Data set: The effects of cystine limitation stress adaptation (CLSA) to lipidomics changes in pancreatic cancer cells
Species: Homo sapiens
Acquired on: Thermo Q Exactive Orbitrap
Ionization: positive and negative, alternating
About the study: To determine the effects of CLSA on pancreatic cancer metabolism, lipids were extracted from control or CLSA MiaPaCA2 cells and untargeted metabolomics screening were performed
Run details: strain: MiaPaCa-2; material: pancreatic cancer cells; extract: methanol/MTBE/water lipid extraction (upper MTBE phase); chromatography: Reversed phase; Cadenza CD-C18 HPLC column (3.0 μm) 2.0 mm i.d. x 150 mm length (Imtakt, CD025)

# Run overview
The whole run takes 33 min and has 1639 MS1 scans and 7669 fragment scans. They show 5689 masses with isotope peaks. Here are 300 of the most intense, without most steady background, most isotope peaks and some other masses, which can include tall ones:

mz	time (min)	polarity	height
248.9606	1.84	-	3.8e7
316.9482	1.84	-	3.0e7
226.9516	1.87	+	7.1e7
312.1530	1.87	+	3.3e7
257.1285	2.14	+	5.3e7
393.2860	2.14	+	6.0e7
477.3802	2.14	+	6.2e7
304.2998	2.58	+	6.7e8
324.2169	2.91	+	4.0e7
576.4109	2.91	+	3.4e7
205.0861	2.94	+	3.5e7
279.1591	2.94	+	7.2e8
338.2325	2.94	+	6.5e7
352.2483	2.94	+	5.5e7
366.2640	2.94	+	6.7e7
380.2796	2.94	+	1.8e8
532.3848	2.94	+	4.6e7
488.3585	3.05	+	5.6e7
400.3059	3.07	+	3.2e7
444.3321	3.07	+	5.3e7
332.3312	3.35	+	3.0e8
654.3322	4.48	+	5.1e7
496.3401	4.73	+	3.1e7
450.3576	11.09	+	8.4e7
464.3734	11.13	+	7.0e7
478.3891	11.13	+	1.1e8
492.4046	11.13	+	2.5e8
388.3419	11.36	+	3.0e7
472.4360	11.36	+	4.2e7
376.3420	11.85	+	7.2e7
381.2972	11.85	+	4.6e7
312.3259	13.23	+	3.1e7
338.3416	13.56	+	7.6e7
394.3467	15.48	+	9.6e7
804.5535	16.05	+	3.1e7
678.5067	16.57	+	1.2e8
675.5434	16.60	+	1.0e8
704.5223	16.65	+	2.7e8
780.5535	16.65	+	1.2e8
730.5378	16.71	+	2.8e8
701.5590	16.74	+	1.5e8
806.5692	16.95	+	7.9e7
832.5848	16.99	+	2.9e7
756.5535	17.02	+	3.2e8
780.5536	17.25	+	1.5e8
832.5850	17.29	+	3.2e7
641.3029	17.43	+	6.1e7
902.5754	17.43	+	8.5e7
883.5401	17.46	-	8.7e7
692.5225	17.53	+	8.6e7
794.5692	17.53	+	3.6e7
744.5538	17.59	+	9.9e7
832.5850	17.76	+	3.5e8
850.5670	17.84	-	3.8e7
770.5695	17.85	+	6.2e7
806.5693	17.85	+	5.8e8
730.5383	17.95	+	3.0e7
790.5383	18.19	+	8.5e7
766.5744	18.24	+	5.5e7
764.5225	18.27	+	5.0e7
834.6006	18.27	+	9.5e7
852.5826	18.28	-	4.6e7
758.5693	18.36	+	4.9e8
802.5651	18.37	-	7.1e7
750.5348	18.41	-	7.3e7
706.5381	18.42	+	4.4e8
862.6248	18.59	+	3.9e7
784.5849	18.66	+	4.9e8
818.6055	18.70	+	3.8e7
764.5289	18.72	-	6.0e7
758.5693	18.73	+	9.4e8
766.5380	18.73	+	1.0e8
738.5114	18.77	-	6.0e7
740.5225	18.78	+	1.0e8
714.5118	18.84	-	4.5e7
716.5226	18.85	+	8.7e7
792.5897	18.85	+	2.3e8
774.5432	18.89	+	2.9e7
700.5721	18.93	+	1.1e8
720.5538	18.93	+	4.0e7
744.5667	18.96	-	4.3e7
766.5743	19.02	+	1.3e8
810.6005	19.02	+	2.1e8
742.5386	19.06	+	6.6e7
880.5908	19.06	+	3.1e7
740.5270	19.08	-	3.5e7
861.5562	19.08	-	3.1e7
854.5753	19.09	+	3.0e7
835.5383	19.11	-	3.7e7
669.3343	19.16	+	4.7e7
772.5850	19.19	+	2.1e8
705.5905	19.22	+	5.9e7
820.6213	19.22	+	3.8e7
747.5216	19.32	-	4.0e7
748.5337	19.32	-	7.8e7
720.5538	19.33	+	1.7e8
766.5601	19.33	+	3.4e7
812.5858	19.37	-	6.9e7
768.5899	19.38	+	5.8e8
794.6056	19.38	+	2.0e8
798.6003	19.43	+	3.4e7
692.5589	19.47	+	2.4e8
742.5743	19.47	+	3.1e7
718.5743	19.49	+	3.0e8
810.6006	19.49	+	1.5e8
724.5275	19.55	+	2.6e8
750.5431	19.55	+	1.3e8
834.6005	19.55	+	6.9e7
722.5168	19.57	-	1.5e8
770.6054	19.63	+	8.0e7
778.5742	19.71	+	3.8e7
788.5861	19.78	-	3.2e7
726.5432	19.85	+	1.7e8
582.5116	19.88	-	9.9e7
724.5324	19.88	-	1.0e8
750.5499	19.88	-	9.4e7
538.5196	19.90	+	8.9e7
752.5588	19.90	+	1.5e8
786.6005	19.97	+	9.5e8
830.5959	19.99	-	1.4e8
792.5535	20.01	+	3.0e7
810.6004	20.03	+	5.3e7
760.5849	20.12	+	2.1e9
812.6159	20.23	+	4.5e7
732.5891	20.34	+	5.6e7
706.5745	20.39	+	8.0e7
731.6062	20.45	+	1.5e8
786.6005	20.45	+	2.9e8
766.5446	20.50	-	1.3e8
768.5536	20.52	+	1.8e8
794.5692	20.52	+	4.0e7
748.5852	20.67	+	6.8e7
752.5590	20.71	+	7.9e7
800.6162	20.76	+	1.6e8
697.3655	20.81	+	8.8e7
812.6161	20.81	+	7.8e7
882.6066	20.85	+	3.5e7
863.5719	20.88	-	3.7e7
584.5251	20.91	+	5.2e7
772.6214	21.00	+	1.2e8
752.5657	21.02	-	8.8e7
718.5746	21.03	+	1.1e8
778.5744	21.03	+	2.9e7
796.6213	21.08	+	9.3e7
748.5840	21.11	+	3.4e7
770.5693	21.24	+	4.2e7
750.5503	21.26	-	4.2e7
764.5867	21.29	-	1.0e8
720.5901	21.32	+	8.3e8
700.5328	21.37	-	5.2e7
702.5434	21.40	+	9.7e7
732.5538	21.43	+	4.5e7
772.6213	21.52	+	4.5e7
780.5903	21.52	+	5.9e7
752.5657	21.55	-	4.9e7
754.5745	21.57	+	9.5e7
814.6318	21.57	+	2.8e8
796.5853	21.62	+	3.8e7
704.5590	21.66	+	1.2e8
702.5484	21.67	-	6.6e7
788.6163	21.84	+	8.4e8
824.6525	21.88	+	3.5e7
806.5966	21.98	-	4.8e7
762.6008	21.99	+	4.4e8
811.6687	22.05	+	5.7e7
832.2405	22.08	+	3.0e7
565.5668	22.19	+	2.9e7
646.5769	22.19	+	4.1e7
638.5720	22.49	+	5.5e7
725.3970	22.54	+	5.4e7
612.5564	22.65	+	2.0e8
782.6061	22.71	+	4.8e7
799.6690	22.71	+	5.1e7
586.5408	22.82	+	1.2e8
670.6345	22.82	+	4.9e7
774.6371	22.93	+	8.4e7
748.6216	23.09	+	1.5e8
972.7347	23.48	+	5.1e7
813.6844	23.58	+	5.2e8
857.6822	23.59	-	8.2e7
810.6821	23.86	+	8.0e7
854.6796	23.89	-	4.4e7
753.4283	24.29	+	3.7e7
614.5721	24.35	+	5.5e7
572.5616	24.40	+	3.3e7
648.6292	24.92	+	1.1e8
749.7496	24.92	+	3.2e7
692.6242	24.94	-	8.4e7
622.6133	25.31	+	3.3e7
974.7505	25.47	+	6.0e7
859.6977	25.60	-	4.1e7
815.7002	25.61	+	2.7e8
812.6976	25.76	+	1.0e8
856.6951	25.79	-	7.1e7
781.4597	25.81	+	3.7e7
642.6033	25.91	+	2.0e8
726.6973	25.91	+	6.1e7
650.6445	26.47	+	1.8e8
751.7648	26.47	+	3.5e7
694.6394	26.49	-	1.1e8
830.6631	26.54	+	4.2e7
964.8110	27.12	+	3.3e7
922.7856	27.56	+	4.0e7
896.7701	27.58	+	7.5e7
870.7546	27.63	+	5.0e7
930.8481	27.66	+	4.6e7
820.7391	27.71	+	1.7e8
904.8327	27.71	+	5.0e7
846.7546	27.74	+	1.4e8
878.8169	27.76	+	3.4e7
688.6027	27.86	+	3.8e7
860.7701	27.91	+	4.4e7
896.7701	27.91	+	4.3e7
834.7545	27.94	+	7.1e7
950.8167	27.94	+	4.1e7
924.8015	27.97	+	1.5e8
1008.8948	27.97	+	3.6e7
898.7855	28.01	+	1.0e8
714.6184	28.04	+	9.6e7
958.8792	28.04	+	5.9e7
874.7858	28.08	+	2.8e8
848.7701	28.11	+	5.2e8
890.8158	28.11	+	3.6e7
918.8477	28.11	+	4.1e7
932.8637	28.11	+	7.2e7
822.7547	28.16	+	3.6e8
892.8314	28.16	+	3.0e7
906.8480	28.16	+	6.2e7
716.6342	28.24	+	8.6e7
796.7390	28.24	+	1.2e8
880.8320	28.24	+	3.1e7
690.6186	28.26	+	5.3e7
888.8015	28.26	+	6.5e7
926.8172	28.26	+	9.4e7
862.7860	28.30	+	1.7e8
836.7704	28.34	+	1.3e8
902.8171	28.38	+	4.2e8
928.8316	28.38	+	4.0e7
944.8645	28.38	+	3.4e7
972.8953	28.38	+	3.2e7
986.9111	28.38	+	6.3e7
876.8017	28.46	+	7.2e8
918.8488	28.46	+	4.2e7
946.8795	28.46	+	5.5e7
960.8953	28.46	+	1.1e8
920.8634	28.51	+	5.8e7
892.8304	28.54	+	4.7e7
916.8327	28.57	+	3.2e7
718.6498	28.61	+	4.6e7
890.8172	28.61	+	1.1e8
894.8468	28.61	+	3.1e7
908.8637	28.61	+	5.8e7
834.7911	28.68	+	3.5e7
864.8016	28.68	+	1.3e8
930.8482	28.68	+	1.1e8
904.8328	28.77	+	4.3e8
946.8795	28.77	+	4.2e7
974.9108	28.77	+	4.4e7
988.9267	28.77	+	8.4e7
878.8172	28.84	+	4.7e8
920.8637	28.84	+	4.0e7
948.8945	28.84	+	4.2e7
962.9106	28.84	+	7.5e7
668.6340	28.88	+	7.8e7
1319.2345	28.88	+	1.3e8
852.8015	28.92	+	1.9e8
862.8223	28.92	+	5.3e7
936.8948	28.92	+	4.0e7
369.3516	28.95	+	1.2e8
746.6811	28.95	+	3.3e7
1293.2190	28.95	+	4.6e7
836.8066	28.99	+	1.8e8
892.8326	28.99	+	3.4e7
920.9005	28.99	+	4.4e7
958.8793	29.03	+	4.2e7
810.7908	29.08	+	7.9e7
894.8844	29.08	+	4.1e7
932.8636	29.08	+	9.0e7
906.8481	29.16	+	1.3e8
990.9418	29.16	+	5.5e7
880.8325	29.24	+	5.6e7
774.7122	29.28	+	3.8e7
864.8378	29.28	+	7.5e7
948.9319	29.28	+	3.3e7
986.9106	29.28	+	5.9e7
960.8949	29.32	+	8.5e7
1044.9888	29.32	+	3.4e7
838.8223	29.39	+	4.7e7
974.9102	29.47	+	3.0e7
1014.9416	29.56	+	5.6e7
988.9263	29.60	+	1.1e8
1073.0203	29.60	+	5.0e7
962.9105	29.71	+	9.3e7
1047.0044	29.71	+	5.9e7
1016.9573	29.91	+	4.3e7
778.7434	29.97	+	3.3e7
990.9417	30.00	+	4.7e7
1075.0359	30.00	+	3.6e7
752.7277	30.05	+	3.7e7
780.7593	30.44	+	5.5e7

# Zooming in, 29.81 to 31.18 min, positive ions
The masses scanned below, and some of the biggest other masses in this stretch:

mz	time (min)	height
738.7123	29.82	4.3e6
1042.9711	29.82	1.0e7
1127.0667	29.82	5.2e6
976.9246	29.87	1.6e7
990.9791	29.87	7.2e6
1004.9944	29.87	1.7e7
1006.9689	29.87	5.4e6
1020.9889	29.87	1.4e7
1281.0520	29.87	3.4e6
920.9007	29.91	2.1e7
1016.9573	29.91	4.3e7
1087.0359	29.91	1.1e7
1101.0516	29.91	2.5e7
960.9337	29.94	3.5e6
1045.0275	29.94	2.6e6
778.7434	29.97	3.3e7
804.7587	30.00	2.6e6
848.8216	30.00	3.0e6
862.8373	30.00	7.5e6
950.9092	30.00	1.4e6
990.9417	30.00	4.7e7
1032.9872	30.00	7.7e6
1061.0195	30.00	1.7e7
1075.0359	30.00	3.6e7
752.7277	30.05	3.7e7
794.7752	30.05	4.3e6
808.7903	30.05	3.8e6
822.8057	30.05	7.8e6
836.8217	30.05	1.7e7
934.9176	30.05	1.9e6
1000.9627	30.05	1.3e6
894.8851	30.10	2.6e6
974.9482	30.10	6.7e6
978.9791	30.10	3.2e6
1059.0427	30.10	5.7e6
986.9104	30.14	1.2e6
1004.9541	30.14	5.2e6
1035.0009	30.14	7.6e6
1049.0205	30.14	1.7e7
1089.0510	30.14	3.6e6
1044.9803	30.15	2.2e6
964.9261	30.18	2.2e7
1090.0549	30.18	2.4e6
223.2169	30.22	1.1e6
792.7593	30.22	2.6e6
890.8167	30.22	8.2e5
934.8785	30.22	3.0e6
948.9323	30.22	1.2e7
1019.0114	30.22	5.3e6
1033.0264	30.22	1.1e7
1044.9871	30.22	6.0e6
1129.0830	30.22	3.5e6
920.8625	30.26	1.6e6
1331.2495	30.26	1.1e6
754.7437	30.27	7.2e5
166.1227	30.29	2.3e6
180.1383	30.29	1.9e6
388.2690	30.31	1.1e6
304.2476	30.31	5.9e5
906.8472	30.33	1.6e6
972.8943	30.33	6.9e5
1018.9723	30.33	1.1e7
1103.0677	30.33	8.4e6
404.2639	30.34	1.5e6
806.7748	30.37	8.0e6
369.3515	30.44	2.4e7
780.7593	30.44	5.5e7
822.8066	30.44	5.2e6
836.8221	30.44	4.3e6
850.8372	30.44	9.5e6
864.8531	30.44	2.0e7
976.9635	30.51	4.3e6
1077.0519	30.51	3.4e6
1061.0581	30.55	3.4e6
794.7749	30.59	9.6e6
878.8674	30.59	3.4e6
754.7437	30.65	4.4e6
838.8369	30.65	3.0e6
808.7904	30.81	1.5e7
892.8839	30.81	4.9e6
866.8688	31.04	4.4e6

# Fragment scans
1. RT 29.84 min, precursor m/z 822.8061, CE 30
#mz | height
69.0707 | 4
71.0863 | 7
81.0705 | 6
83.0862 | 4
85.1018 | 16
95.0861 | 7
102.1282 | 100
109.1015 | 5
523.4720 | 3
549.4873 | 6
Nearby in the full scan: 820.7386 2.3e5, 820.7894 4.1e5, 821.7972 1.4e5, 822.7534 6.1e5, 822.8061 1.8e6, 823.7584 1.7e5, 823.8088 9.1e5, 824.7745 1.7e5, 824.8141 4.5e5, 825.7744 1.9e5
Fragments with one fitting formula: 109.1015 C8H13+, 102.1282 C6H16N+, 95.0861 C7H11+, 85.1018 C6H13+, 81.0705 C6H9+, 71.0863 C5H11+.

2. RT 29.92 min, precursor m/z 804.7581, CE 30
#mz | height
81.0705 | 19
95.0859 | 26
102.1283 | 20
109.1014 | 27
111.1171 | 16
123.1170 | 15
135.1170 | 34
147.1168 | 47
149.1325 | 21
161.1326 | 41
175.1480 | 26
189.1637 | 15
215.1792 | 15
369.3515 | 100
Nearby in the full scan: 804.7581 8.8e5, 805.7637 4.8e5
The ion is best explained as C55H98NO2+.
Assigned peaks:
  81.0705 C6H9+
  95.0859 C7H11+
  102.1283 C6H16N+
  109.1014 C8H13+
  111.1171 C8H15+
  123.1170 C9H15+
  135.1170 C10H15+
  147.1168 C11H15+
  149.1325 C11H17+
  161.1326 C12H17+
  175.1480 C13H19+
  189.1637 C14H21+
  215.1792 C16H23+
  369.3515 C27H45+

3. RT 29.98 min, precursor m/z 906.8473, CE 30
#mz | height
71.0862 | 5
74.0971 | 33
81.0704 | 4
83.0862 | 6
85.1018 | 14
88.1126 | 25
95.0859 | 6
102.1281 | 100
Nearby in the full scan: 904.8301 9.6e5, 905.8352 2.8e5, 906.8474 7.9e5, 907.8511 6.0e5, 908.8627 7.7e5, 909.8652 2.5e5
Best ion formula, uncertain: C57H112NO6+. Class: Glycerolipids.
Assigned peaks:
  71.0862 C5H11+
  81.0704 C6H9+
  83.0862 C6H11+
  85.1018 C6H13+
  95.0859 C7H11+

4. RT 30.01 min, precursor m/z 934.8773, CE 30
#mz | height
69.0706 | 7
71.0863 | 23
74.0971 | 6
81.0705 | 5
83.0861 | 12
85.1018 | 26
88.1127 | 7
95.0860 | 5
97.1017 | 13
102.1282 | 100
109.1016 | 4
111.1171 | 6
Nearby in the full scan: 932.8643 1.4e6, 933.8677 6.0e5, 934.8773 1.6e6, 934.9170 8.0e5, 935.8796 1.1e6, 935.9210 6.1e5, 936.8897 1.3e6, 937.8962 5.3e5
Composition C59H116NO6+; not identified further. Class: Glycerolipids.
Assigned peaks:
  69.0706 C5H9+
  71.0863 C5H11+
  81.0705 C6H9+
  83.0861 C6H11+
  85.1018 C6H13+
  95.0860 C7H11+
  97.1017 C7H13+
  109.1016 C8H13+
  111.1171 C8H15+

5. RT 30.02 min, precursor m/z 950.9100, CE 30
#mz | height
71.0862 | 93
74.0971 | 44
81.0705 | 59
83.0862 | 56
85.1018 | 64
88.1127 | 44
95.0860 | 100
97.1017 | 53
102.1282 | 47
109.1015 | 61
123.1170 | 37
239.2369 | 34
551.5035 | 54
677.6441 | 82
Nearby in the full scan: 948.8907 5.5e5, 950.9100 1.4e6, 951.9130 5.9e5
Composition C60H120NO6+; not identified further. Class: Glycerolipids.
Assigned peaks:
  71.0862 C5H11+
  81.0705 C6H9+
  83.0862 C6H11+
  85.1018 C6H13+
  95.0860 C7H11+
  97.1017 C7H13+
  109.1015 C8H13+
  123.1170 C9H15+
  239.2369 C16H31O+
  551.5035 C35H67O4+
  677.6441 C44H85O4+

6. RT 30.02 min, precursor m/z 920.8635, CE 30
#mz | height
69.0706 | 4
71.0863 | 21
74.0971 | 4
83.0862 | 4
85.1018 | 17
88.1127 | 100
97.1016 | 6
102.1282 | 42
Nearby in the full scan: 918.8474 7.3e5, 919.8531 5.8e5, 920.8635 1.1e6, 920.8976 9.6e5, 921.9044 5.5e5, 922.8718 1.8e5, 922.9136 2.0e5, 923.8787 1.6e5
Best ion formula, uncertain: C58H114NO6+.
Assigned peaks:
  71.0863 C5H11+
  83.0862 C6H11+
  85.1018 C6H13+
  97.1016 C7H13+

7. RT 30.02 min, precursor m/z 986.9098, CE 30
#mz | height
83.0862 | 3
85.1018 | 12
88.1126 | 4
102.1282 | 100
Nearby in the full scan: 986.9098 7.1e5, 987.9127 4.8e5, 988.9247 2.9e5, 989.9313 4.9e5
Best ion formula, uncertain: C63H120NO6+. Class: Glycerolipids.
Assigned peaks:
  85.1018 C6H13+

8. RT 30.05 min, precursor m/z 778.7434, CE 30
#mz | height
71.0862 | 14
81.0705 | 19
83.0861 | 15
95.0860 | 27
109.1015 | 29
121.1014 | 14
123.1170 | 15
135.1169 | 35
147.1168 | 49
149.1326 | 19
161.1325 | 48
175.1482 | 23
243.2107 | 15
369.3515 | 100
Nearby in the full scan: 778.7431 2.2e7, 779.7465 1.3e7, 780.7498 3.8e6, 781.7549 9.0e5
A weak lead: CE 26:2, C53H92O2, [M+NH4]+.
Assigned peaks:
  71.0862 C5H11+
  81.0705 C6H9+
  83.0861 C6H11+
  95.0860 C7H11+
  109.1015 C8H13+
  121.1014 C9H13+
  123.1170 C9H15+
  135.1169 C10H15+
  147.1168 C11H15+
  149.1326 C11H17+
  161.1325 C12H17+
  175.1482 C13H19+
  243.2107 C18H27+
  369.3515 C27H45+

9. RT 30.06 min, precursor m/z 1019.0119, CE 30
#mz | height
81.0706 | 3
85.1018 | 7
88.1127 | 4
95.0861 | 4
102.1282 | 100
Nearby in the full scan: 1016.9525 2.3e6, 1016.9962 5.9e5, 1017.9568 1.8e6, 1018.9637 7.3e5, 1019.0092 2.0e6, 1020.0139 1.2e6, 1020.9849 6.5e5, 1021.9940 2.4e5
Fragments with one fitting formula: 102.1282 C6H16N+, 85.1018 C6H13+.

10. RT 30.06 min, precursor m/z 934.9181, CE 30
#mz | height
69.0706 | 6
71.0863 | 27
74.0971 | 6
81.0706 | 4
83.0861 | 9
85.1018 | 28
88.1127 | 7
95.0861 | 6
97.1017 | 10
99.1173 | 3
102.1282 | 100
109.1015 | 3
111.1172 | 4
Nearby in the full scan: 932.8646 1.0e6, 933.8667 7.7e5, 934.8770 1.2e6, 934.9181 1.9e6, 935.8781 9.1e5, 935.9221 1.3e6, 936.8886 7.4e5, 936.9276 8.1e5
Fragments with one fitting formula: 102.1282 C6H16N+, 97.1017 C7H13+, 95.0861 C7H11+, 88.1127 C5H14N+, 85.1018 C6H13+, 83.0861 C6H11+, 74.0971 C4H12N+, 71.0863 C5H11+, 69.0706 C5H9+.

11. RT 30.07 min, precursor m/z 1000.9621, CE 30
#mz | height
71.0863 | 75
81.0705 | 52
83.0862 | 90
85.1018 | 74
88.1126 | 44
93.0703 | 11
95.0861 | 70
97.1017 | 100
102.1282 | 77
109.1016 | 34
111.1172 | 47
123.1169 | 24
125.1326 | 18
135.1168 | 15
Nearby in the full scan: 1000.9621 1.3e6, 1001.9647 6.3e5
Fragments with one fitting formula: 135.1168 C10H15+, 125.1326 C9H17+, 123.1169 C9H15+, 111.1172 C8H15+, 109.1016 C8H13+, 102.1282 C6H16N+, 97.1017 C7H13+, 95.0861 C7H11+, 93.0703 C7H9+, 88.1126 C5H14N+, 85.1018 C6H13+, 83.0862 C6H11+, 81.0705 C6H9+, 71.0863 C5H11+.

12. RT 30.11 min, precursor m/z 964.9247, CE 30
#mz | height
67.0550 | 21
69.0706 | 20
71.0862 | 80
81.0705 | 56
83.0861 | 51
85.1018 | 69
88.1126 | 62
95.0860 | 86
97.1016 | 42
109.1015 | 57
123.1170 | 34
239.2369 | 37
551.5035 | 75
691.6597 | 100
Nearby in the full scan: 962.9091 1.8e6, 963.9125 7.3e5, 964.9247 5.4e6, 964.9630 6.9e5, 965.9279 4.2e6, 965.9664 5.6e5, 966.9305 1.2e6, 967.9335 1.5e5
Composition C61H122NO6+; not identified further. Class: Glycerolipids.
Assigned peaks:
  67.0550 C5H7+
  69.0706 C5H9+
  71.0862 C5H11+
  81.0705 C6H9+
  83.0861 C6H11+
  85.1018 C6H13+
  95.0860 C7H11+
  97.1016 C7H13+
  109.1015 C8H13+
  123.1170 C9H15+
  239.2369 C16H31O+
  551.5035 C35H67O4+
  691.6597 C45H87O4+

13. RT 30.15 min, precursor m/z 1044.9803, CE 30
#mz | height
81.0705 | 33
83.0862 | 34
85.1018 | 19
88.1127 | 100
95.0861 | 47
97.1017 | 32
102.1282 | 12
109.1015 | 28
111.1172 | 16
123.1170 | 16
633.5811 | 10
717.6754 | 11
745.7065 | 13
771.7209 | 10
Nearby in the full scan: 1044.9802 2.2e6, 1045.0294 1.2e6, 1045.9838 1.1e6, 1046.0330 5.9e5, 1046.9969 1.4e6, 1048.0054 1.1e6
Fragments with one fitting formula: 123.1170 C9H15+, 111.1172 C8H15+, 109.1015 C8H13+, 102.1282 C6H16N+, 97.1017 C7H13+, 95.0861 C7H11+, 88.1127 C5H14N+, 85.1018 C6H13+, 83.0862 C6H11+, 81.0705 C6H9+.

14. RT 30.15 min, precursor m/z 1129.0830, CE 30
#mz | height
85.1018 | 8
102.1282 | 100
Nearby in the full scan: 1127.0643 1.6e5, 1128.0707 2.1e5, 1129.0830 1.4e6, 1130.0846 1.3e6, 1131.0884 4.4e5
Best ion formula, uncertain: C73H142NO6+. Class: Glycerolipids.
Assigned peaks:
  85.1018 C6H13+

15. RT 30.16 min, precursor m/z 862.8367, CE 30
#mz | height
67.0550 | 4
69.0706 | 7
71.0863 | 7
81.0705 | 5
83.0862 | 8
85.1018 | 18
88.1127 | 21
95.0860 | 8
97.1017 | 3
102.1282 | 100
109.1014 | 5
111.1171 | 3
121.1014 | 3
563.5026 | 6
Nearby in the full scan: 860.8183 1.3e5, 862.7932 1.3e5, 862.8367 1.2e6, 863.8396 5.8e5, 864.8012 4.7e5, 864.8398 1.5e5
Fragments with one fitting formula: 109.1014 C8H13+, 102.1282 C6H16N+, 95.0860 C7H11+, 88.1127 C5H14N+, 85.1018 C6H13+, 83.0862 C6H11+, 81.0705 C6H9+, 71.0863 C5H11+, 69.0706 C5H9+.

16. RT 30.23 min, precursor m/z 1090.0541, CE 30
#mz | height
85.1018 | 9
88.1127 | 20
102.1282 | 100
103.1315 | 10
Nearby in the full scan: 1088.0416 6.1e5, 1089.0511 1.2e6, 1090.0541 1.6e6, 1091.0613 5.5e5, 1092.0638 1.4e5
Fragments with one fitting formula: 102.1282 C6H16N+, 88.1127 C5H14N+, 85.1018 C6H13+.

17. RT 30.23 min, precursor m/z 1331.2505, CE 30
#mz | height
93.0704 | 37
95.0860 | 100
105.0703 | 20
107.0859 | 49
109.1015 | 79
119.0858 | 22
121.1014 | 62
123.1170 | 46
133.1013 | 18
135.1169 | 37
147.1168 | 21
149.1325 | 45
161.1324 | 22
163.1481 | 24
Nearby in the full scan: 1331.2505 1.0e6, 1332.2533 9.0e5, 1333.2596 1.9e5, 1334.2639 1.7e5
Fragments with one fitting formula: 163.1481 C12H19+, 161.1324 C12H17+, 149.1325 C11H17+, 147.1168 C11H15+, 135.1169 C10H15+, 133.1013 C10H13+, 123.1170 C9H15+, 121.1014 C9H13+, 119.0858 C9H11+, 109.1015 C8H13+, 107.0859 C8H11+, 105.0703 C8H9+, 95.0860 C7H11+, 93.0704 C7H9+.

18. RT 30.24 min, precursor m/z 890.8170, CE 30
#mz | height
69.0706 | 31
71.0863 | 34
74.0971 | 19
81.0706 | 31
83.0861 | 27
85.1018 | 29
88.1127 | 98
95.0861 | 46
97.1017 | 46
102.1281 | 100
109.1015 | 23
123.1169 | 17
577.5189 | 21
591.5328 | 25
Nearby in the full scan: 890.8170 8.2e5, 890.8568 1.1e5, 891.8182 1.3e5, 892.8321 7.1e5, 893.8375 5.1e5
Composition C56H108NO6+; not identified further. Class: Glycerolipids.
Assigned peaks:
  69.0706 C5H9+
  71.0863 C5H11+
  81.0706 C6H9+
  83.0861 C6H11+
  85.1018 C6H13+
  95.0861 C7H11+
  97.1017 C7H13+
  109.1015 C8H13+
  123.1169 C9H15+
  577.5189 C37H69O4+
  591.5328 C38H71O4+

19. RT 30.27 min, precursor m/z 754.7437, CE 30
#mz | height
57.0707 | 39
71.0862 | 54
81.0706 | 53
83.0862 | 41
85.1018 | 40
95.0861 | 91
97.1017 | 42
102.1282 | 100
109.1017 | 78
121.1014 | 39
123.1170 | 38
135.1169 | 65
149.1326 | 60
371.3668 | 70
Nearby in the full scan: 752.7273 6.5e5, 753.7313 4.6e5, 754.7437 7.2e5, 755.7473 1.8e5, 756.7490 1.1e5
Composition C51H96NO2+; not identified further. Class: Steroids and steroid derivatives.
Assigned peaks:
  57.0707 C4H9+
  71.0862 C5H11+
  81.0706 C6H9+
  83.0862 C6H11+
  85.1018 C6H13+
  95.0861 C7H11+
  97.1017 C7H13+
  109.1017 C8H13+
  121.1014 C9H13+
  123.1170 C9H15+
  135.1169 C10H15+
  149.1326 C11H17+
  371.3668 C27H47+

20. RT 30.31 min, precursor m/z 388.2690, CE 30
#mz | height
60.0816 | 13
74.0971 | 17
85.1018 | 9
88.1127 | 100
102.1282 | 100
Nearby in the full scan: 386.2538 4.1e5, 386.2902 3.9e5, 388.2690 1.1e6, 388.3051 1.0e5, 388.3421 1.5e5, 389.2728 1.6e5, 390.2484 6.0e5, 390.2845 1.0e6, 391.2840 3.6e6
Best ion formula, uncertain: C20H38NO6+.
Assigned peaks:
  85.1018 C6H13+

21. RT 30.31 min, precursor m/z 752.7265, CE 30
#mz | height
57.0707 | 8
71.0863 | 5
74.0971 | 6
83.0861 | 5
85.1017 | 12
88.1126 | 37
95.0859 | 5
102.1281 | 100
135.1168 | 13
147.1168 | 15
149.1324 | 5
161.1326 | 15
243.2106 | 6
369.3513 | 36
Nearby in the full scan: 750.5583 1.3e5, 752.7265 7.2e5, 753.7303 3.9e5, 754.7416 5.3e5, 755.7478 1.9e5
Precursor ion composition C51H94NO2+; no structure assigned.
Assigned peaks:
  57.0707 C4H9+
  71.0863 C5H11+
  83.0861 C6H11+
  85.1017 C6H13+
  95.0859 C7H11+
  135.1168 C10H15+
  147.1168 C11H15+
  149.1324 C11H17+
  161.1326 C12H17+
  243.2106 C18H27+
  369.3513 C27H45+

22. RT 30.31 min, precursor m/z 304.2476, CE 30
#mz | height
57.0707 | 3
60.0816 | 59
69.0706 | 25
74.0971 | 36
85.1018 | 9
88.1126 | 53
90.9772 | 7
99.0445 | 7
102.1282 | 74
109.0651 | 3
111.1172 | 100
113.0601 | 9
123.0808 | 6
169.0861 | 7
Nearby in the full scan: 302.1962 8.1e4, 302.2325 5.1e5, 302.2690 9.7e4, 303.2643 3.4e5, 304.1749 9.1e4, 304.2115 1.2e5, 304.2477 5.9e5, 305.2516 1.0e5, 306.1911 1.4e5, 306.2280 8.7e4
Composition C16H34NO4+; not identified further.
Assigned peaks:
  69.0706 C5H9+
  85.1018 C6H13+
  99.0445 C5H7O2+
  111.1172 C8H15+
  113.0601 C6H9O2+
  123.0808 C8H11O+

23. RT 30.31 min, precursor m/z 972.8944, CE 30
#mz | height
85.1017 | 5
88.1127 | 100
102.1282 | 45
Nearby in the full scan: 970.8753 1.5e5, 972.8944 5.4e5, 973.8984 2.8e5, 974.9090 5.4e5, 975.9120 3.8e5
Best ion formula, uncertain: C62H118NO6+. Class: Glycerolipids. A better scan would help confirm this.
Assigned peaks:
  85.1017 C6H13+

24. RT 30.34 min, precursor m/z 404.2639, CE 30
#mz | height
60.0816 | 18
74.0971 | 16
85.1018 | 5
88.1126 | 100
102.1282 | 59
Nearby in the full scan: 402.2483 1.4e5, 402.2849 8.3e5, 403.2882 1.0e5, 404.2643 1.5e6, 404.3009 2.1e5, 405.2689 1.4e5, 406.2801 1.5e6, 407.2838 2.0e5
Fragments with one fitting formula: 102.1282 C6H16N+, 88.1126 C5H14N+, 85.1018 C6H13+, 74.0971 C4H12N+, 60.0816 C3H10N+. Formula candidates: C20H38NO7+ 0.88.

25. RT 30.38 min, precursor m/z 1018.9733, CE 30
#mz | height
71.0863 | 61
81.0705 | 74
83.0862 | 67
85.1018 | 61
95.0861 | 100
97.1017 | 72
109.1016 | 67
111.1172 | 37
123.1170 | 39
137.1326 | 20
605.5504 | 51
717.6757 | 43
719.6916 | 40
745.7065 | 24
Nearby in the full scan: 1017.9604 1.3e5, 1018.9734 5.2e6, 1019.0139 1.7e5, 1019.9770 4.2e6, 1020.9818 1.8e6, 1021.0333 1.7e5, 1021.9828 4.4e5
Composition C65H128NO6+; not identified further. Class: Glycerolipids.
Assigned peaks:
  71.0863 C5H11+
  81.0705 C6H9+
  83.0862 C6H11+
  85.1018 C6H13+
  95.0861 C7H11+
  97.1017 C7H13+
  109.1016 C8H13+
  111.1172 C8H15+
  123.1170 C9H15+
  137.1326 C10H17+
  605.5504 C39H73O4+
  717.6757 C47H89O4+
  719.6916 C47H91O4+
  745.7065 C49H93O4+

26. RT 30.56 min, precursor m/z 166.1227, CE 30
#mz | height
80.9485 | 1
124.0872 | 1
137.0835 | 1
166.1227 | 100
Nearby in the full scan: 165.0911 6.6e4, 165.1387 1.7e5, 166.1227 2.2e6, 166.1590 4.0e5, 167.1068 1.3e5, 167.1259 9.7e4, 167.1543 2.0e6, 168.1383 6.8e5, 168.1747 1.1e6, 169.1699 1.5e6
Composition C10H16NO+; not identified further.

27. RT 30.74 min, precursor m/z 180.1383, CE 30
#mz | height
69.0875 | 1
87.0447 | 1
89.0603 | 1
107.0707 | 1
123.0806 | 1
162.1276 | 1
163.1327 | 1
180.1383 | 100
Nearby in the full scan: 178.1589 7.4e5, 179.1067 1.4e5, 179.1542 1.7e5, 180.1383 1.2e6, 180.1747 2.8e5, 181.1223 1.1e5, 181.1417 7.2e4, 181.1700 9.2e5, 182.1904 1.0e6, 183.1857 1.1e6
Best ion formula, uncertain: C11H18NO+.

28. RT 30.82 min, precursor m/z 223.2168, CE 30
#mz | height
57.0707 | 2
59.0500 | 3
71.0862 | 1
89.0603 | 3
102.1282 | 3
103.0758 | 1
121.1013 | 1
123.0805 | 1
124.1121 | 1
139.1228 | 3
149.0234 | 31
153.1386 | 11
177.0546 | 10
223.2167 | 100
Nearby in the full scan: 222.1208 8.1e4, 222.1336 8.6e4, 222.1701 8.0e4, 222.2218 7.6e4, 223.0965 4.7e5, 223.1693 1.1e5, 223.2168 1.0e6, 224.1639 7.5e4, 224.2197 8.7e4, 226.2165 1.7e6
Fragments with one fitting formula: 153.1386 C9H17N2+, 139.1228 C8H15N2+, 102.1282 C6H16N+, 57.0707 C4H9+.

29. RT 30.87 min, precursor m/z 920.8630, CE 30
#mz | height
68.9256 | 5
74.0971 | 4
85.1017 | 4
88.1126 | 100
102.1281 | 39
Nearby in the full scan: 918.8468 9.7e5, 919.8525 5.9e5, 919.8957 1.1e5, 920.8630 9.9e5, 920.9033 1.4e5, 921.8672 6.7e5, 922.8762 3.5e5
Best ion formula, uncertain: C58H114NO6+.
Assigned peaks:
  85.1017 C6H13+

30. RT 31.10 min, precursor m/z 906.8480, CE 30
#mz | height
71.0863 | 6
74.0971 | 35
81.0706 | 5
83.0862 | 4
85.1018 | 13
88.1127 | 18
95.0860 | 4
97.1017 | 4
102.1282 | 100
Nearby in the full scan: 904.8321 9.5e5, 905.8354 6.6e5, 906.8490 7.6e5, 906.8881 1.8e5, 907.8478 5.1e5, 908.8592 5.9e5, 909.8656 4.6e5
Best ion formula, uncertain: C57H112NO6+. Class: Glycerolipids.
Assigned peaks:
  71.0863 C5H11+
  81.0706 C6H9+
  85.1018 C6H13+
  95.0860 C7H11+
  97.1017 C7H13+

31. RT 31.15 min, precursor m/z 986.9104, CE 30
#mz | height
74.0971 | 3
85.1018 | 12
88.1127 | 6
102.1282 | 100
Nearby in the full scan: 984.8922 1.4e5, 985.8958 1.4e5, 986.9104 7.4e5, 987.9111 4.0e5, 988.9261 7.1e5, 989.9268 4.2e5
Best ion formula, uncertain: C63H120NO6+. Class: Glycerolipids.
Assigned peaks:
  85.1018 C6H13+

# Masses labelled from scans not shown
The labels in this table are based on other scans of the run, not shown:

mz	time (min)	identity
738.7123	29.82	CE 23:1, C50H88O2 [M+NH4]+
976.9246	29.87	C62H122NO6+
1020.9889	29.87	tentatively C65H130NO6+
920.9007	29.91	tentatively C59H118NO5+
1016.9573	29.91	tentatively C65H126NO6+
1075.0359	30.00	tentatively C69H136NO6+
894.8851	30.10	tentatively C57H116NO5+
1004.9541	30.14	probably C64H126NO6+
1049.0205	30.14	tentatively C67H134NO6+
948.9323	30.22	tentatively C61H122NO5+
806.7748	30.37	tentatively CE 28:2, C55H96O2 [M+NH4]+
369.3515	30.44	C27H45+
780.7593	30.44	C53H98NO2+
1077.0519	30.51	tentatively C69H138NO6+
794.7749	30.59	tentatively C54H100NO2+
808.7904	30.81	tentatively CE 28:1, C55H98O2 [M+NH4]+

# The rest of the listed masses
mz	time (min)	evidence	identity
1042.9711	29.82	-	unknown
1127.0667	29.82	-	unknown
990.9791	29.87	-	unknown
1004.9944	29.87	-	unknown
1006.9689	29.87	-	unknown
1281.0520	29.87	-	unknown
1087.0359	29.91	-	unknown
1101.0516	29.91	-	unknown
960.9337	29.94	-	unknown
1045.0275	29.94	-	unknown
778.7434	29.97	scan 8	tentatively CE 26:2, C53H92O2 [M+NH4]+
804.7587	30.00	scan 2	C55H98NO2+
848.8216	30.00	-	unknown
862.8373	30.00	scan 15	unknown
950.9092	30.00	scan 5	C60H120NO6+
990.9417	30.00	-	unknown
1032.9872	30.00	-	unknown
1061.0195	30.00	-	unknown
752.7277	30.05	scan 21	C51H94NO2+
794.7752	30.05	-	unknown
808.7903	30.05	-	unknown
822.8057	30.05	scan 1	unknown
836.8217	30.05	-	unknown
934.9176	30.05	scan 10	unknown
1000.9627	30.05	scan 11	unknown
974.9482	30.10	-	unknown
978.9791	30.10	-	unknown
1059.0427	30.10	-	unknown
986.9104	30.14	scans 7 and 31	tentatively C63H120NO6+
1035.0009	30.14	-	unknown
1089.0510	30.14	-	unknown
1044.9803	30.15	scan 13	unknown
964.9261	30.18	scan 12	C61H122NO6+
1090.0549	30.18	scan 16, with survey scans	probably an isotope peak of 1089.0510
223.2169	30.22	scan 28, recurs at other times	unknown (perhaps background, or a peak's tail)
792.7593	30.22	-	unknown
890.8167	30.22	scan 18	C56H108NO6+
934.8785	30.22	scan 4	C59H116NO6+
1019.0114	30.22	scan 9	unknown
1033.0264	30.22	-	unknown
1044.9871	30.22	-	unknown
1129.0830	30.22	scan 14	tentatively C73H142NO6+
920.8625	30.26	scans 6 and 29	tentatively C58H114NO6+
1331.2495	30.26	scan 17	unknown
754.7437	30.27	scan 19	C51H96NO2+
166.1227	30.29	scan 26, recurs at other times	probably C10H16NO+ (perhaps background, or a peak's tail)
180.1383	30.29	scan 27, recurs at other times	tentatively C11H18NO+ (perhaps background, or a peak's tail)
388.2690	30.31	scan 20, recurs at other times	tentatively C20H38NO6+ (perhaps background, or a peak's tail)
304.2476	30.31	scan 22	C16H34NO4+
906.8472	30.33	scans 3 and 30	tentatively C57H112NO6+
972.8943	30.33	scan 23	tentatively C62H118NO6+
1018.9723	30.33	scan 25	C65H128NO6+
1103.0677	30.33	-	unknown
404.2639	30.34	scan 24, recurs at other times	unknown (perhaps background, or a peak's tail)
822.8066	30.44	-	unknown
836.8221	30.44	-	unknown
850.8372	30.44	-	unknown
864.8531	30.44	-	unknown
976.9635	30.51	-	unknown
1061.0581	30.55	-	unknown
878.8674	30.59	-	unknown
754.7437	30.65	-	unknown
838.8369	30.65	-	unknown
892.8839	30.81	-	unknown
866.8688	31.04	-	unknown